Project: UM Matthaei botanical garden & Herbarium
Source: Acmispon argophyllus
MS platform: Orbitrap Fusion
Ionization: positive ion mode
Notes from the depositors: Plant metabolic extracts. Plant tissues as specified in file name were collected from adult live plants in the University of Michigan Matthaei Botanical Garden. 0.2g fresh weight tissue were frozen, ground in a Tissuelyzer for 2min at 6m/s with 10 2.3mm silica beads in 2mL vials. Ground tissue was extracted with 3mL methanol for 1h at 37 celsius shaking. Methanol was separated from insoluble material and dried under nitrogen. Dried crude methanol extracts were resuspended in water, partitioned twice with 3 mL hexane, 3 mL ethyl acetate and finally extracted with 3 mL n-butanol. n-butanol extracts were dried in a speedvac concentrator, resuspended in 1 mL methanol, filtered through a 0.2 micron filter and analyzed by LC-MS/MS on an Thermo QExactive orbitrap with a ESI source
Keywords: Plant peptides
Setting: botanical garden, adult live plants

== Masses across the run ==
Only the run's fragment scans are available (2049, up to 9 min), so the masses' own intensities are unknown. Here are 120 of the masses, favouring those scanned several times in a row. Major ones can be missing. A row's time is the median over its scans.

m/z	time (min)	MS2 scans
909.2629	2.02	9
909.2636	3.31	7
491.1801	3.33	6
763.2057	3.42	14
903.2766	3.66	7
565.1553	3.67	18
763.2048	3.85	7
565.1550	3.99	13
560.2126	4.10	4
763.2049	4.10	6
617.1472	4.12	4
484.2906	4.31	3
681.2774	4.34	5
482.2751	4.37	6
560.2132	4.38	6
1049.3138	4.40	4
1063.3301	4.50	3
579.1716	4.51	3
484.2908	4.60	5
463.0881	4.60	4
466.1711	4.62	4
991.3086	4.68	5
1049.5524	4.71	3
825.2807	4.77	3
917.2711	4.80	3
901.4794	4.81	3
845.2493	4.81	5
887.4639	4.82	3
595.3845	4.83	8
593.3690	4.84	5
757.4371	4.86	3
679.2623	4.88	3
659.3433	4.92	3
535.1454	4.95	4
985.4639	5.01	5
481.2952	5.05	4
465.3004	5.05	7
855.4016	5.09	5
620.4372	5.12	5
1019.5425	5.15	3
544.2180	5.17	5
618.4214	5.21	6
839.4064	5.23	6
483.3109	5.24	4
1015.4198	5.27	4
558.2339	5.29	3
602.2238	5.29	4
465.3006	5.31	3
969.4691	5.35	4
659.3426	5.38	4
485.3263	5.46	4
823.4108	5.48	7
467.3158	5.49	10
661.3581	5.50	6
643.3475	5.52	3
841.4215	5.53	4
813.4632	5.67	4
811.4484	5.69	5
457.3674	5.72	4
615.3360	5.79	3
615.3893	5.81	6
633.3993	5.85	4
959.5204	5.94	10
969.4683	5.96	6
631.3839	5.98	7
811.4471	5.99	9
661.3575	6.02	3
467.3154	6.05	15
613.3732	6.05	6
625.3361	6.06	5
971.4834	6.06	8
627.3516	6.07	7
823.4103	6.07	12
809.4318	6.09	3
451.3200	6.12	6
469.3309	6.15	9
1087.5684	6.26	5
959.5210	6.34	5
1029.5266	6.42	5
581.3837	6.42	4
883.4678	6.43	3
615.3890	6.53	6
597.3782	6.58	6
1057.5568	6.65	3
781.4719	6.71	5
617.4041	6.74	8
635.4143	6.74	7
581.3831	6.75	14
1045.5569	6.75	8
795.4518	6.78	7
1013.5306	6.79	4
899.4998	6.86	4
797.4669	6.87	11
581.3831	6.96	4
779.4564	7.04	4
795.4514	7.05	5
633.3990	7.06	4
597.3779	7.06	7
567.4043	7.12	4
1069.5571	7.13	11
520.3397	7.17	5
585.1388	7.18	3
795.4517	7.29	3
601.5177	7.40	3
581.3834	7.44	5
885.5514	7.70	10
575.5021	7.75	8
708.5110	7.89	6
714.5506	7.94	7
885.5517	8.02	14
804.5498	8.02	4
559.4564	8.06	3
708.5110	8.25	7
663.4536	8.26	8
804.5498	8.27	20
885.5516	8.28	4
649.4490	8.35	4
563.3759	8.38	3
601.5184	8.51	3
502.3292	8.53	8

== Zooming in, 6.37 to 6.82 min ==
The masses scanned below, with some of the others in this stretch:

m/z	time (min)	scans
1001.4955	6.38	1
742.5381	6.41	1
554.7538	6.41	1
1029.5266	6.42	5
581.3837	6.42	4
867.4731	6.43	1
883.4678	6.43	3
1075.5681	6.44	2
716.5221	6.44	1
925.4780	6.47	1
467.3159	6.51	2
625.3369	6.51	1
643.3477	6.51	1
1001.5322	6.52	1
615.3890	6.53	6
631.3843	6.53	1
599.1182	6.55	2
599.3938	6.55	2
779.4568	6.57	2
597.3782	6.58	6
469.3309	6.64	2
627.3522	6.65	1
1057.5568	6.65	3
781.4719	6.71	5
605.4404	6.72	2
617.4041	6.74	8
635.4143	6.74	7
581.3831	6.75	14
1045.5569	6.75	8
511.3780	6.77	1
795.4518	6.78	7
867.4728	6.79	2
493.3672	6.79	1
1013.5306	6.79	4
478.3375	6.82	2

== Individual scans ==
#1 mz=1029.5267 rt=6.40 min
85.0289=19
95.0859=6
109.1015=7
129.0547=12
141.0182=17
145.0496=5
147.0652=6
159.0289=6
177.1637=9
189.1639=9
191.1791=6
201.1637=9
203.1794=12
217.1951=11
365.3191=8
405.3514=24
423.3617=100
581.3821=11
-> Likely Pisumsaponin I, CC1OC(OC2C(OC3C(OC4CCC5(C)C(CCC6(C)C5CC=C5C7CC(C)(C)CC(OC(=O)CC(=O)O)C7(C)CCC56C)C4(C)CO)OC(C(=O)O)C(O)C3O)OC(CO)C(O)C2O)C(O)C(O)C1O or a close isomer (C51H80O21, [M+H]+). Class: Prenol lipids.
Structure candidates for C51H80O21 [M+H]+, most likely first:
Pisumsaponin I, CC1OC(OC2C(OC3C(OC4CCC5(C)C(CCC6(C)C5CC=C5C7CC(C)(C)CC(OC(=O)CC(=O)O)C7(C)CCC56C)C4(C)CO)OC(C(=O)O)C(O)C3O)OC(CO)C(O)C2O)C(O)C(O)C1O (8%)
3-(4'O-Malonyl)Rha(1-2)Gal(1-2)GluA-Soyasaponenol B( NMR), CC1OC(OC2C(OC3C(OC4CCC5(C)C(CCC6(C)C5CC=C5C7CC(C)(C)CC(O)C7(C)CCC56C)C4(C)CO)OC(C(=O)O)C(O)C3O)OC(CO)C(O)C2O)C(O)C(O)C1OC(=O)CC(=O)O (6%)
none of these (86%)
Fragment ions:
m/z 581.3821 C36H53O6+
m/z 423.3617 C30H47O+
m/z 405.3514 C30H45+
m/z 365.3191 C27H41+
m/z 217.1951 C16H25+
m/z 203.1794 C15H23+
m/z 201.1637 C15H21+
m/z 191.1791 C14H23+
m/z 189.1639 C14H21+
m/z 177.1637 C13H21+
m/z 159.0289 C6H7O5+
m/z 147.0652 C6H11O4+
m/z 145.0496 C6H9O4+
m/z 141.0182 C6H5O4+
m/z 129.0547 C6H9O3+
m/z 109.1015 C8H13+
m/z 95.0859 C7H11+
m/z 85.0289 C4H5O2+

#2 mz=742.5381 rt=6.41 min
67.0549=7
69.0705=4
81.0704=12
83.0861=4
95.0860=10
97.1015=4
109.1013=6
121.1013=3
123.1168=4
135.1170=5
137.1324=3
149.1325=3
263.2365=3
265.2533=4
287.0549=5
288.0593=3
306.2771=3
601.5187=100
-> [M+H]+ of PE 36:3, C41H76NO8P (rule-based lipid annotation). Sum composition; the individual chains are not resolved.
Fragment ions:
m/z 601.5187 C39H69O4+
m/z 135.1170 C10H15+
m/z 109.1013 C8H13+
m/z 95.0860 C7H11+
m/z 83.0861 C6H11+
m/z 81.0704 C6H9+
m/z 69.0705 C5H9+
m/z 67.0549 C5H7+

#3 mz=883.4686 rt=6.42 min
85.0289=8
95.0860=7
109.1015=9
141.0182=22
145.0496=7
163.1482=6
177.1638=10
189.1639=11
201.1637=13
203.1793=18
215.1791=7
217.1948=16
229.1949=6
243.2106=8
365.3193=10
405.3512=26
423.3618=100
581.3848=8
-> Ion C45H71O17+, likely [M+H]+ of C45H70O17; structure open.
Fragment ions:
m/z 581.3848 C36H53O6+
m/z 423.3618 C30H47O+
m/z 405.3512 C30H45+
m/z 365.3193 C27H41+
m/z 243.2106 C18H27+
m/z 229.1949 C17H25+
m/z 217.1948 C16H25+
m/z 215.1791 C16H23+
m/z 203.1793 C15H23+
m/z 201.1637 C15H21+
m/z 189.1639 C14H21+
m/z 177.1638 C13H21+
m/z 163.1482 C12H19+
m/z 145.0496 C6H9O4+
m/z 141.0182 C6H5O4+
m/z 109.1015 C8H13+
m/z 95.0860 C7H11+
m/z 85.0289 C4H5O2+

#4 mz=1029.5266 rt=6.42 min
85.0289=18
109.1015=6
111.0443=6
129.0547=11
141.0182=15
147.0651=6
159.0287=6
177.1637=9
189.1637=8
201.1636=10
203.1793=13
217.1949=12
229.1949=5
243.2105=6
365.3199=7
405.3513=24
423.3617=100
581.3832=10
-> Likely Pisumsaponin I, CC1OC(OC2C(OC3C(OC4CCC5(C)C(CCC6(C)C5CC=C5C7CC(C)(C)CC(OC(=O)CC(=O)O)C7(C)CCC56C)C4(C)CO)OC(C(=O)O)C(O)C3O)OC(CO)C(O)C2O)C(O)C(O)C1O or a close isomer (C51H80O21, [M+H]+).
Structure candidates for C51H80O21 [M+H]+, most likely first:
Pisumsaponin I, CC1OC(OC2C(OC3C(OC4CCC5(C)C(CCC6(C)C5CC=C5C7CC(C)(C)CC(OC(=O)CC(=O)O)C7(C)CCC56C)C4(C)CO)OC(C(=O)O)C(O)C3O)OC(CO)C(O)C2O)C(O)C(O)C1O (8%)
3-(4'O-Malonyl)Rha(1-2)Gal(1-2)GluA-Soyasaponenol B( NMR), CC1OC(OC2C(OC3C(OC4CCC5(C)C(CCC6(C)C5CC=C5C7CC(C)(C)CC(O)C7(C)CCC56C)C4(C)CO)OC(C(=O)O)C(O)C3O)OC(CO)C(O)C2O)C(O)C(O)C1OC(=O)CC(=O)O (6%)
none of these (86%)
Fragment ions:
m/z 581.3832 C36H53O6+
m/z 423.3617 C30H47O+
m/z 405.3513 C30H45+
m/z 365.3199 C27H41+
m/z 243.2105 C18H27+
m/z 229.1949 C17H25+
m/z 217.1949 C16H25+
m/z 203.1793 C15H23+
m/z 201.1636 C15H21+
m/z 189.1637 C14H21+
m/z 177.1637 C13H21+
m/z 159.0287 C6H7O5+
m/z 147.0651 C6H11O4+
m/z 141.0182 C6H5O4+
m/z 129.0547 C6H9O3+
m/z 111.0443 C6H7O2+
m/z 109.1015 C8H13+
m/z 85.0289 C4H5O2+

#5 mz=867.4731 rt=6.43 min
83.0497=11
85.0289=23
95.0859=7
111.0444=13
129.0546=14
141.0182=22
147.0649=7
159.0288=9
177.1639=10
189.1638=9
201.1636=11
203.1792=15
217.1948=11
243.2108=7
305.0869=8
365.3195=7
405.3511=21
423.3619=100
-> Ion C45H71O16+, likely [M+H]+ of C45H70O16; structure open.
Fragment ions:
m/z 423.3619 C30H47O+
m/z 405.3511 C30H45+
m/z 365.3195 C27H41+
m/z 305.0869 C12H17O9+
m/z 243.2108 C18H27+
m/z 217.1948 C16H25+
m/z 203.1792 C15H23+
m/z 201.1636 C15H21+
m/z 189.1638 C14H21+
m/z 177.1639 C13H21+
m/z 159.0288 C6H7O5+
m/z 147.0649 C6H11O4+
m/z 141.0182 C6H5O4+
m/z 129.0546 C6H9O3+
m/z 111.0444 C6H7O2+
m/z 95.0859 C7H11+
m/z 85.0289 C4H5O2+
m/z 83.0497 C5H7O+

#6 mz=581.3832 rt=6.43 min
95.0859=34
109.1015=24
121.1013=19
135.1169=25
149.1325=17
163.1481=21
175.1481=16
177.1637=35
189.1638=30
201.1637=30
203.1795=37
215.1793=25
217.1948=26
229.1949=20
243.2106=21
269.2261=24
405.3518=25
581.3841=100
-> Ion formula probably C36H53O6+.
Fragment ions:
m/z 581.3841 precursor
m/z 405.3518 C30H45+
m/z 269.2261 C20H29+
m/z 243.2106 C18H27+
m/z 229.1949 C17H25+
m/z 217.1948 C16H25+
m/z 215.1793 C16H23+
m/z 203.1795 C15H23+
m/z 201.1637 C15H21+
m/z 189.1638 C14H21+
m/z 177.1637 C13H21+
m/z 175.1481 C13H19+
m/z 163.1481 C12H19+
m/z 135.1169 C10H15+
m/z 121.1013 C9H13+
m/z 109.1015 C8H13+
m/z 95.0859 C7H11+

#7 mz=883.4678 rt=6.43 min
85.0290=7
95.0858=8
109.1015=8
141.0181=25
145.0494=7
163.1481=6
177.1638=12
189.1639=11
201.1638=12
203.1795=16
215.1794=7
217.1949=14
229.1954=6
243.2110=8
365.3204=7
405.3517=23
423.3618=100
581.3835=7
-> Ion C45H71O17+, likely [M+H]+ of C45H70O17; structure open.
Fragment ions:
m/z 581.3835 C36H53O6+
m/z 423.3618 C30H47O+
m/z 405.3517 C30H45+
m/z 365.3204 C27H41+
m/z 243.2110 C18H27+
m/z 229.1954 C17H25+
m/z 217.1949 C16H25+
m/z 215.1794 C16H23+
m/z 203.1795 C15H23+
m/z 201.1638 C15H21+
m/z 189.1639 C14H21+
m/z 177.1638 C13H21+
m/z 163.1481 C12H19+
m/z 145.0494 C6H9O4+
m/z 141.0181 C6H5O4+
m/z 109.1015 C8H13+
m/z 95.0858 C7H11+
m/z 85.0290 C4H5O2+

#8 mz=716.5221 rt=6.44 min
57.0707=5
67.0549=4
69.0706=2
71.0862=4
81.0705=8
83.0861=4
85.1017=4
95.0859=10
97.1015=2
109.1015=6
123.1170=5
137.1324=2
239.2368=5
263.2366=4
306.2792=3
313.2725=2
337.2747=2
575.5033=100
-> PE 34:2, C39H74NO8P, [M+H]+; phosphatidylethanolamine by its class-specific fragments. Sum composition; the individual chains are not resolved.
Fragment ions:
m/z 575.5033 C37H67O4+
m/z 263.2366 C18H31O+
m/z 239.2368 C16H31O+
m/z 123.1170 C9H15+
m/z 109.1015 C8H13+
m/z 95.0859 C7H11+
m/z 85.1017 C6H13+
m/z 81.0705 C6H9+
m/z 71.0862 C5H11+
m/z 57.0707 C4H9+

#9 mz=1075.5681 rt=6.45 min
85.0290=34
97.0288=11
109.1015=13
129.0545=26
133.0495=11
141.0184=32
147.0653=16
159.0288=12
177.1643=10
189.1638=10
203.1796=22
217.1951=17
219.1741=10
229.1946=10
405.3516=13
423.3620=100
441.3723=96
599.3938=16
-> Likely CC1OC(OC2CC(C)(C)CC3C4=CCC5C6(C)CCC(OC7OC(C(=O)O)C(O)C(O)C7OC7OC(CO)C(O)C(O)C7OC7OCC(O)C(O)C7O)C(C)(CO)C6CCC5(C)C4(C)CCC23C)C(O)C(O)C1O or a close isomer (C53H86O22, [M+H]+).
Fragment ions:
m/z 599.3938 C36H55O7+
m/z 441.3723 C30H49O2+
m/z 423.3620 C30H47O+
m/z 405.3516 C30H45+
m/z 229.1946 C17H25+
m/z 219.1741 C15H23O+
m/z 217.1951 C16H25+
m/z 203.1796 C15H23+
m/z 189.1638 C14H21+
m/z 177.1643 C13H21+
m/z 159.0288 C6H7O5+
m/z 147.0653 C6H11O4+
m/z 141.0184 C6H5O4+
m/z 133.0495 C5H9O4+
m/z 129.0545 C6H9O3+
m/z 109.1015 C8H13+
m/z 97.0288 C5H5O2+
m/z 85.0290 C4H5O2+

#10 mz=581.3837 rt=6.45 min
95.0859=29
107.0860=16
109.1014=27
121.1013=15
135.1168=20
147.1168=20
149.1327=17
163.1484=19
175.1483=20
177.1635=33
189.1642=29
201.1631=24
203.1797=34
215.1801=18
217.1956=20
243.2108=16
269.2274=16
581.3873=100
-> Ion formula probably C36H53O6+.
Fragment ions:
m/z 581.3873 precursor
m/z 269.2274 C20H29+
m/z 243.2108 C18H27+
m/z 217.1956 C16H25+
m/z 215.1801 C16H23+
m/z 203.1797 C15H23+
m/z 201.1631 C15H21+
m/z 189.1642 C14H21+
m/z 177.1635 C13H21+
m/z 175.1483 C13H19+
m/z 163.1484 C12H19+
m/z 147.1168 C11H15+
m/z 135.1168 C10H15+
m/z 121.1013 C9H13+
m/z 109.1014 C8H13+
m/z 107.0860 C8H11+
m/z 95.0859 C7H11+

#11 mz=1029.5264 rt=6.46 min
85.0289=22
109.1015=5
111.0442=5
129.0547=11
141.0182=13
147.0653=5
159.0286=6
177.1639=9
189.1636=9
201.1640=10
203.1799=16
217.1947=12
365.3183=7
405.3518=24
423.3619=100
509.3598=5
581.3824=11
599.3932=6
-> Likely Pisumsaponin I, CC1OC(OC2C(OC3C(OC4CCC5(C)C(CCC6(C)C5CC=C5C7CC(C)(C)CC(OC(=O)CC(=O)O)C7(C)CCC56C)C4(C)CO)OC(C(=O)O)C(O)C3O)OC(CO)C(O)C2O)C(O)C(O)C1O or a close isomer (C51H80O21, [M+H]+).
Structure candidates for C51H80O21 [M+H]+, most likely first:
Pisumsaponin I, CC1OC(OC2C(OC3C(OC4CCC5(C)C(CCC6(C)C5CC=C5C7CC(C)(C)CC(OC(=O)CC(=O)O)C7(C)CCC56C)C4(C)CO)OC(C(=O)O)C(O)C3O)OC(CO)C(O)C2O)C(O)C(O)C1O (8%)
3-(4'O-Malonyl)Rha(1-2)Gal(1-2)GluA-Soyasaponenol B( NMR), CC1OC(OC2C(OC3C(OC4CCC5(C)C(CCC6(C)C5CC=C5C7CC(C)(C)CC(O)C7(C)CCC56C)C4(C)CO)OC(C(=O)O)C(O)C3O)OC(CO)C(O)C2O)C(O)C(O)C1OC(=O)CC(=O)O (6%)
none of these (86%)
Fragment ions:
m/z 599.3932 C36H55O7+
m/z 581.3824 C36H53O6+
m/z 423.3619 C30H47O+
m/z 405.3518 C30H45+
m/z 217.1947 C16H25+
m/z 203.1799 C15H23+
m/z 201.1640 C15H21+
m/z 189.1636 C14H21+
m/z 177.1639 C13H21+
m/z 159.0286 C6H7O5+
m/z 147.0653 C6H11O4+
m/z 141.0182 C6H5O4+
m/z 129.0547 C6H9O3+
m/z 111.0442 C6H7O2+
m/z 109.1015 C8H13+
m/z 85.0289 C4H5O2+

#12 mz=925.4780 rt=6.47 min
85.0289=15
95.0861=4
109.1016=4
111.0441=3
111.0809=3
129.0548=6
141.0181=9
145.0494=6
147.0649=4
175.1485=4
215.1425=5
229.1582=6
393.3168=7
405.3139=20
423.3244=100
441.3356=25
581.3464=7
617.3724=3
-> Ion formula C47H73O18+; adduct and structure open.
Fragment ions:
m/z 581.3464 C35H49O7+
m/z 441.3356 C29H45O3+
m/z 423.3244 C29H43O2+
m/z 405.3139 C29H41O+
m/z 393.3168 C28H41O+
m/z 229.1582 C16H21O+
m/z 215.1425 C15H19O+
m/z 145.0494 C6H9O4+
m/z 141.0181 C6H5O4+
m/z 129.0548 C6H9O3+
m/z 85.0289 C4H5O2+

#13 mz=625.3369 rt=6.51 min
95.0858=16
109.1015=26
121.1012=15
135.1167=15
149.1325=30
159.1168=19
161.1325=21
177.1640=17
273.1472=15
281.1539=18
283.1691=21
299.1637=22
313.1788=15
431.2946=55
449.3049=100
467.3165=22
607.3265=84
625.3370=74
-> Ion formula probably C36H49O9+.
Fragment ions:
m/z 625.3370 precursor
m/z 607.3265 C36H47O8+ (loss of H2O)
m/z 467.3165 C30H43O4+
m/z 449.3049 C30H41O3+
m/z 431.2946 C30H39O2+
m/z 313.1788 C20H25O3+
m/z 299.1637 C19H23O3+
m/z 283.1691 C19H23O2+
m/z 281.1539 C19H21O2+
m/z 177.1640 C13H21+
m/z 161.1325 C12H17+
m/z 159.1168 C12H15+
m/z 135.1167 C10H15+
m/z 121.1012 C9H13+
m/z 109.1015 C8H13+
m/z 95.0858 C7H11+

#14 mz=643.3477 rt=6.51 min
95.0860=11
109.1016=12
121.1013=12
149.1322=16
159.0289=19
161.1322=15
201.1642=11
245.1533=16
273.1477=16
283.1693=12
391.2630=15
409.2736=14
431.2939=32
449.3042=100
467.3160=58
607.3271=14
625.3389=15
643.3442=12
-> Ion formula probably C36H51O10+.
Fragment ions:
m/z 643.3442 precursor
m/z 625.3389 C36H49O9+ (loss of H2O)
m/z 607.3271 C36H47O8+ (loss of 2 H2O)
m/z 467.3160 C30H43O4+
m/z 449.3042 C30H41O3+
m/z 431.2939 C30H39O2+
m/z 409.2736 C27H37O3+
m/z 391.2630 C27H35O2+
m/z 283.1693 C19H23O2+
m/z 273.1477 C17H21O3+
m/z 245.1533 C16H21O2+
m/z 201.1642 C15H21+
m/z 161.1322 C12H17+
m/z 159.0289 C6H7O5+
m/z 121.1013 C9H13+
m/z 109.1016 C8H13+
m/z 95.0860 C7H11+

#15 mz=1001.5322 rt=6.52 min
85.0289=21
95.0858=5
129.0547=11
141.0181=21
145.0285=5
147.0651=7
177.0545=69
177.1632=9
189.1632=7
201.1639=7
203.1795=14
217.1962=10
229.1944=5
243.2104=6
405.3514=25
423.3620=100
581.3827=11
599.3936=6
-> Ion C50H81O20+, likely [M+H]+ of C50H80O20; structure open.
Fragment ions:
m/z 599.3936 C36H55O7+
m/z 581.3827 C36H53O6+
m/z 423.3620 C30H47O+
m/z 405.3514 C30H45+
m/z 243.2104 C18H27+
m/z 229.1944 C17H25+
m/z 217.1962 C16H25+
m/z 203.1795 C15H23+
m/z 201.1639 C15H21+
m/z 189.1632 C14H21+
m/z 177.1632 C13H21+
m/z 177.0545 C10H9O3+
m/z 147.0651 C6H11O4+
m/z 145.0285 C9H5O2+
m/z 141.0181 C6H5O4+
m/z 129.0547 C6H9O3+
m/z 95.0858 C7H11+
m/z 85.0289 C4H5O2+

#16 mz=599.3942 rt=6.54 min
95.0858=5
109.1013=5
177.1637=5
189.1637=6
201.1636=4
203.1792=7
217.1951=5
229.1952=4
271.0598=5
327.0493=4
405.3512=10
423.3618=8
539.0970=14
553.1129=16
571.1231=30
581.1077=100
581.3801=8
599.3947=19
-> Ion formula C36H55O7+; adduct and structure open. Much of the strong signal is not assigned to this ion.

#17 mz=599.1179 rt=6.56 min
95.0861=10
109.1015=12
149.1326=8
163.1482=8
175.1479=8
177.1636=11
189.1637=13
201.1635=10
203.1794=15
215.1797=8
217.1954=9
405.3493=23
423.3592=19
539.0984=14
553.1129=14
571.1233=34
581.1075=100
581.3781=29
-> Ion C32H23O12+, likely [M+H]+ of C32H22O12; structure open.
Fragment ions:
m/z 581.1075 C32H21O11+ (loss of H2O)
m/z 571.1233 C31H23O11+ (loss of CO)
m/z 553.1129 C31H21O10+ (loss of CH2O2)
m/z 539.0984 C30H19O10+ (loss of C2H4O2)

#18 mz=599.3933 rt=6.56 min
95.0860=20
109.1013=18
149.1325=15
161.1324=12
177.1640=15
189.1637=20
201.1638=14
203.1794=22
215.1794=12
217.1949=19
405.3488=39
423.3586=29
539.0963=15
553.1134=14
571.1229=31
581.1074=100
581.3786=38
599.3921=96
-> Ion formula C36H55O7+; adduct and structure open.

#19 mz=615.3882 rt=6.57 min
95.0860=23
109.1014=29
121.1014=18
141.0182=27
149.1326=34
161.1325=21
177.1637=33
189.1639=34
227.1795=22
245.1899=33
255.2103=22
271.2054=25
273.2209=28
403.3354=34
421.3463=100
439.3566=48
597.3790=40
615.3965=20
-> Level 3: related to the [M+H]+ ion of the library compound, CC(=O)OCC1(C)C(OC(C)=O)CCC2(C)CC3CCC4=C(CC(=O)C5C4(C)CCC(OC(C)=O)C5(C)C)CC3(C)CC21, with +O (+15.9949 Da). 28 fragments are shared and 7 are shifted. Ion C36H55O8+, neutral C36H54O8. Treat the relationship as a lead only.
Fragment ions:
m/z 615.3965 precursor
m/z 597.3790 C36H53O7+ (loss of H2O)
m/z 439.3566 C30H47O2+
m/z 421.3463 C30H45O+
m/z 273.2209 C19H29O+
m/z 271.2054 C19H27O+
m/z 255.2103 C19H27+
m/z 245.1899 C17H25O+
m/z 227.1795 C17H23+
m/z 189.1639 C14H21+
m/z 177.1637 C13H21+
m/z 161.1325 C12H17+
m/z 141.0182 C6H5O4+
m/z 121.1014 C9H13+
m/z 109.1014 C8H13+
m/z 95.0860 C7H11+

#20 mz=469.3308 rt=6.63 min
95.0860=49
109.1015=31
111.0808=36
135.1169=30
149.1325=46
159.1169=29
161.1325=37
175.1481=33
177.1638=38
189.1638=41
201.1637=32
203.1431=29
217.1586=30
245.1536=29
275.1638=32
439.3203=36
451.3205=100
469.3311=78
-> Ion formula C30H45O4+; adduct and structure open. Class: Prenol lipids.
Fragment ions:
m/z 469.3311 precursor
m/z 451.3205 C30H43O3+ (loss of H2O)
m/z 439.3203 C29H43O3+ (loss of CH2O)
m/z 275.1638 C17H23O3+
m/z 245.1536 C16H21O2+
m/z 217.1586 C15H21O+
m/z 203.1431 C14H19O+
m/z 201.1637 C15H21+
m/z 189.1638 C14H21+
m/z 177.1638 C13H21+
m/z 175.1481 C13H19+
m/z 161.1325 C12H17+
m/z 159.1169 C12H15+
m/z 135.1169 C10H15+
m/z 111.0808 C7H11O+
m/z 109.1015 C8H13+
m/z 95.0860 C7H11+

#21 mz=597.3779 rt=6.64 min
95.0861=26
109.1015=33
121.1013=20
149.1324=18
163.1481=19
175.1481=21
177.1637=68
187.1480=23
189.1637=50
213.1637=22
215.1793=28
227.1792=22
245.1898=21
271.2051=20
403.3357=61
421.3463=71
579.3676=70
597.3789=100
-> Elutes with scan 19, and together they fit one molecule, C36H54O8, as [M+H]+ there and [M+H-H2O]+ here. That would make the ion C36H53O7+.
Fragment ions:
m/z 597.3789 precursor
m/z 579.3676 C36H51O6+ (loss of H2O)
m/z 421.3463 C30H45O+
m/z 403.3357 C30H43+
m/z 245.1898 C17H25O+
m/z 227.1792 C17H23+
m/z 215.1793 C16H23+
m/z 213.1637 C16H21+
m/z 189.1637 C14H21+
m/z 187.1480 C14H19+
m/z 177.1637 C13H21+
m/z 175.1481 C13H19+
m/z 163.1481 C12H19+
m/z 121.1013 C9H13+
m/z 109.1015 C8H13+
m/z 95.0861 C7H11+

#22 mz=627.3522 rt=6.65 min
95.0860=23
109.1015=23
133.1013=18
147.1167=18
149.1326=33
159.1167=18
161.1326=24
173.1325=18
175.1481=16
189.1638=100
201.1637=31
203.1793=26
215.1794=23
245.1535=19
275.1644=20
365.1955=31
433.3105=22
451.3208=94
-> Ion formula C36H51O9+; adduct and structure open.
Fragment ions:
m/z 451.3208 C30H43O3+
m/z 433.3105 C30H41O2+
m/z 365.1955 C20H29O6+
m/z 275.1644 C17H23O3+
m/z 245.1535 C16H21O2+
m/z 215.1794 C16H23+
m/z 203.1793 C15H23+
m/z 201.1637 C15H21+
m/z 189.1638 C14H21+
m/z 175.1481 C13H19+
m/z 173.1325 C13H17+
m/z 161.1326 C12H17+
m/z 159.1167 C12H15+
m/z 147.1167 C11H15+
m/z 133.1013 C10H13+
m/z 109.1015 C8H13+
m/z 95.0860 C7H11+

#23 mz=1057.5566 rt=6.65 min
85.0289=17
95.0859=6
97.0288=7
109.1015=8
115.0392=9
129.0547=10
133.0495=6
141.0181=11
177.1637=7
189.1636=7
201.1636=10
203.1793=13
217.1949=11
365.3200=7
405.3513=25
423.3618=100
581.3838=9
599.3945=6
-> Ion formula C53H85O21+; adduct and structure open.
Fragment ions:
m/z 599.3945 C36H55O7+
m/z 423.3618 C30H47O+
m/z 405.3513 C30H45+
m/z 365.3200 C27H41+
m/z 217.1949 C16H25+
m/z 203.1793 C15H23+
m/z 201.1636 C15H21+
m/z 189.1636 C14H21+
m/z 177.1637 C13H21+
m/z 141.0181 C6H5O4+
m/z 133.0495 C5H9O4+
m/z 129.0547 C6H9O3+
m/z 115.0392 C5H7O3+
m/z 109.1015 C8H13+
m/z 97.0288 C5H5O2+
m/z 95.0859 C7H11+
m/z 85.0289 C4H5O2+

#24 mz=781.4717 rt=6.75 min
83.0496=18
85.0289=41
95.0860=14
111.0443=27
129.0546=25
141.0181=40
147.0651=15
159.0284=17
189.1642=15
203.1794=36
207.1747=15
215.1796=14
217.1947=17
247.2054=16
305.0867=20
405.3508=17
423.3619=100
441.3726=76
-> Ion C42H69O13+, likely [M+H]+ of C42H68O13; structure open.
Fragment ions:
m/z 441.3726 C30H49O2+
m/z 423.3619 C30H47O+
m/z 405.3508 C30H45+
m/z 305.0867 C12H17O9+
m/z 247.2054 C17H27O+
m/z 217.1947 C16H25+
m/z 215.1796 C16H23+
m/z 207.1747 C14H23O+
m/z 203.1794 C15H23+
m/z 189.1642 C14H21+
m/z 159.0284 C6H7O5+
m/z 147.0651 C6H11O4+
m/z 141.0181 C6H5O4+
m/z 129.0546 C6H9O3+
m/z 111.0443 C6H7O2+
m/z 95.0860 C7H11+
m/z 85.0289 C4H5O2+
m/z 83.0496 C5H7O+

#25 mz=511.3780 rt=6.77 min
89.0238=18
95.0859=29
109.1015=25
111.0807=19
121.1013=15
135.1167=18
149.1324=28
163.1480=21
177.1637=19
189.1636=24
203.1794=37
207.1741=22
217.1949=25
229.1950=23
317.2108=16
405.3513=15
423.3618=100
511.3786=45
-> Ion formula C33H51O4+; adduct and structure open.
Fragment ions:
m/z 511.3786 precursor
m/z 423.3618 C30H47O+ (loss of C3H4O3)
m/z 405.3513 C30H45+
m/z 317.2108 C20H29O3+
m/z 229.1950 C17H25+
m/z 217.1949 C16H25+
m/z 207.1741 C14H23O+
m/z 203.1794 C15H23+
m/z 189.1636 C14H21+
m/z 177.1637 C13H21+
m/z 163.1480 C12H19+
m/z 135.1167 C10H15+
m/z 121.1013 C9H13+
m/z 111.0807 C7H11O+
m/z 109.1015 C8H13+
m/z 95.0859 C7H11+
m/z 89.0238 C3H5O3+

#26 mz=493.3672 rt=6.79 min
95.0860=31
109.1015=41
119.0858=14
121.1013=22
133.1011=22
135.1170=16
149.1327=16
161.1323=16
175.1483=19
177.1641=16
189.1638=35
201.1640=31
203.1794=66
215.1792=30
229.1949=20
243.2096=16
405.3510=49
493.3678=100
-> Ion formula probably C33H49O3+.
Fragment ions:
m/z 493.3678 precursor
m/z 405.3510 C30H45+ (loss of C3H4O3)
m/z 229.1949 C17H25+
m/z 215.1792 C16H23+
m/z 203.1794 C15H23+
m/z 201.1640 C15H21+
m/z 189.1638 C14H21+
m/z 177.1641 C13H21+
m/z 175.1483 C13H19+
m/z 161.1323 C12H17+
m/z 135.1170 C10H15+
m/z 133.1011 C10H13+
m/z 121.1013 C9H13+
m/z 119.0858 C9H11+
m/z 109.1015 C8H13+
m/z 95.0860 C7H11+

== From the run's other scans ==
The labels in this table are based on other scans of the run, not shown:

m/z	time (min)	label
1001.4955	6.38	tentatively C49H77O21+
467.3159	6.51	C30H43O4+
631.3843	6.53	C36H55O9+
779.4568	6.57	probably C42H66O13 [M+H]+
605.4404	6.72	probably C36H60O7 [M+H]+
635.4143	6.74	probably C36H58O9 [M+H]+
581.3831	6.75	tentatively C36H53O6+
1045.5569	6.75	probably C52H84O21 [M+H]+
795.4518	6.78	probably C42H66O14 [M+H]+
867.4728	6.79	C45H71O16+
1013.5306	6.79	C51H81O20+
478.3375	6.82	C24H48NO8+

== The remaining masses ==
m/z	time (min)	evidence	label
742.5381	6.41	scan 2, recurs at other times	PE 36:3, C41H76NO8P [M+H]+ (perhaps background, or a peak's tail)
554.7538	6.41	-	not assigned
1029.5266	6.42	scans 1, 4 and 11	likely Pisumsaponin I or an isomer, C51H80O21 [M+H]+
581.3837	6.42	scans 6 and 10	tentatively C36H53O6+
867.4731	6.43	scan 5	probably C45H70O16 [M+H]+
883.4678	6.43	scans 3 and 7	probably C45H70O17 [M+H]+
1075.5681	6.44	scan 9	likely CC1OC(OC2CC(C)(C)CC3C4=CCC5C6(C)CCC(OC7OC(C(=O)O)C(O)C(O)C7OC7OC(CO)C(O)C(O)C7OC7OCC(O)C(O)C7O)C(C)(CO)C6CCC5(C)C4(C)CCC23C)C(O)C(O)C1O or an isomer, C53H86O22 [M+H]+
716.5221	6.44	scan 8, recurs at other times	PE 34:2, C39H74NO8P [M+H]+ (perhaps background, or a peak's tail)
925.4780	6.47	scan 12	C47H73O18+
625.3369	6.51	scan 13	tentatively C36H49O9+
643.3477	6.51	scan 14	tentatively C36H51O10+
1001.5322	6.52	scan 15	probably C50H80O20 [M+H]+
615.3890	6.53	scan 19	probably C36H54O8 [M+H]+
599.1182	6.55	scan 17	probably C32H22O12 [M+H]+
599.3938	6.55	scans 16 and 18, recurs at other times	probably C36H55O7+ (the spectrum may be mixed) (perhaps background, or a peak's tail)
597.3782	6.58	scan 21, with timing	probably [M+H-H2O]+ of the molecule that gives 615.3890 (C36H54O8)
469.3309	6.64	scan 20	C30H45O4+
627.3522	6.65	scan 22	C36H51O9+
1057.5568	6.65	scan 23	C53H85O21+
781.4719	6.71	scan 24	probably C42H68O13 [M+H]+
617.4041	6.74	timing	probably [M+H-H2O]+ of the molecule that gives 635.4143 (C36H58O9)
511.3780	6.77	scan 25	C33H51O4+
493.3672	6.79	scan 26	tentatively C33H49O3+

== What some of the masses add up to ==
- At 6.53 min, 2 masses probably come from one molecule, C36H54O8: 615.3890 [M+H]+ and 597.3782 [M+H-H2O]+.
- At 6.74 min, 2 masses probably come from one molecule, C36H58O9: 635.4143 [M+H]+ and 617.4041 [M+H-H2O]+.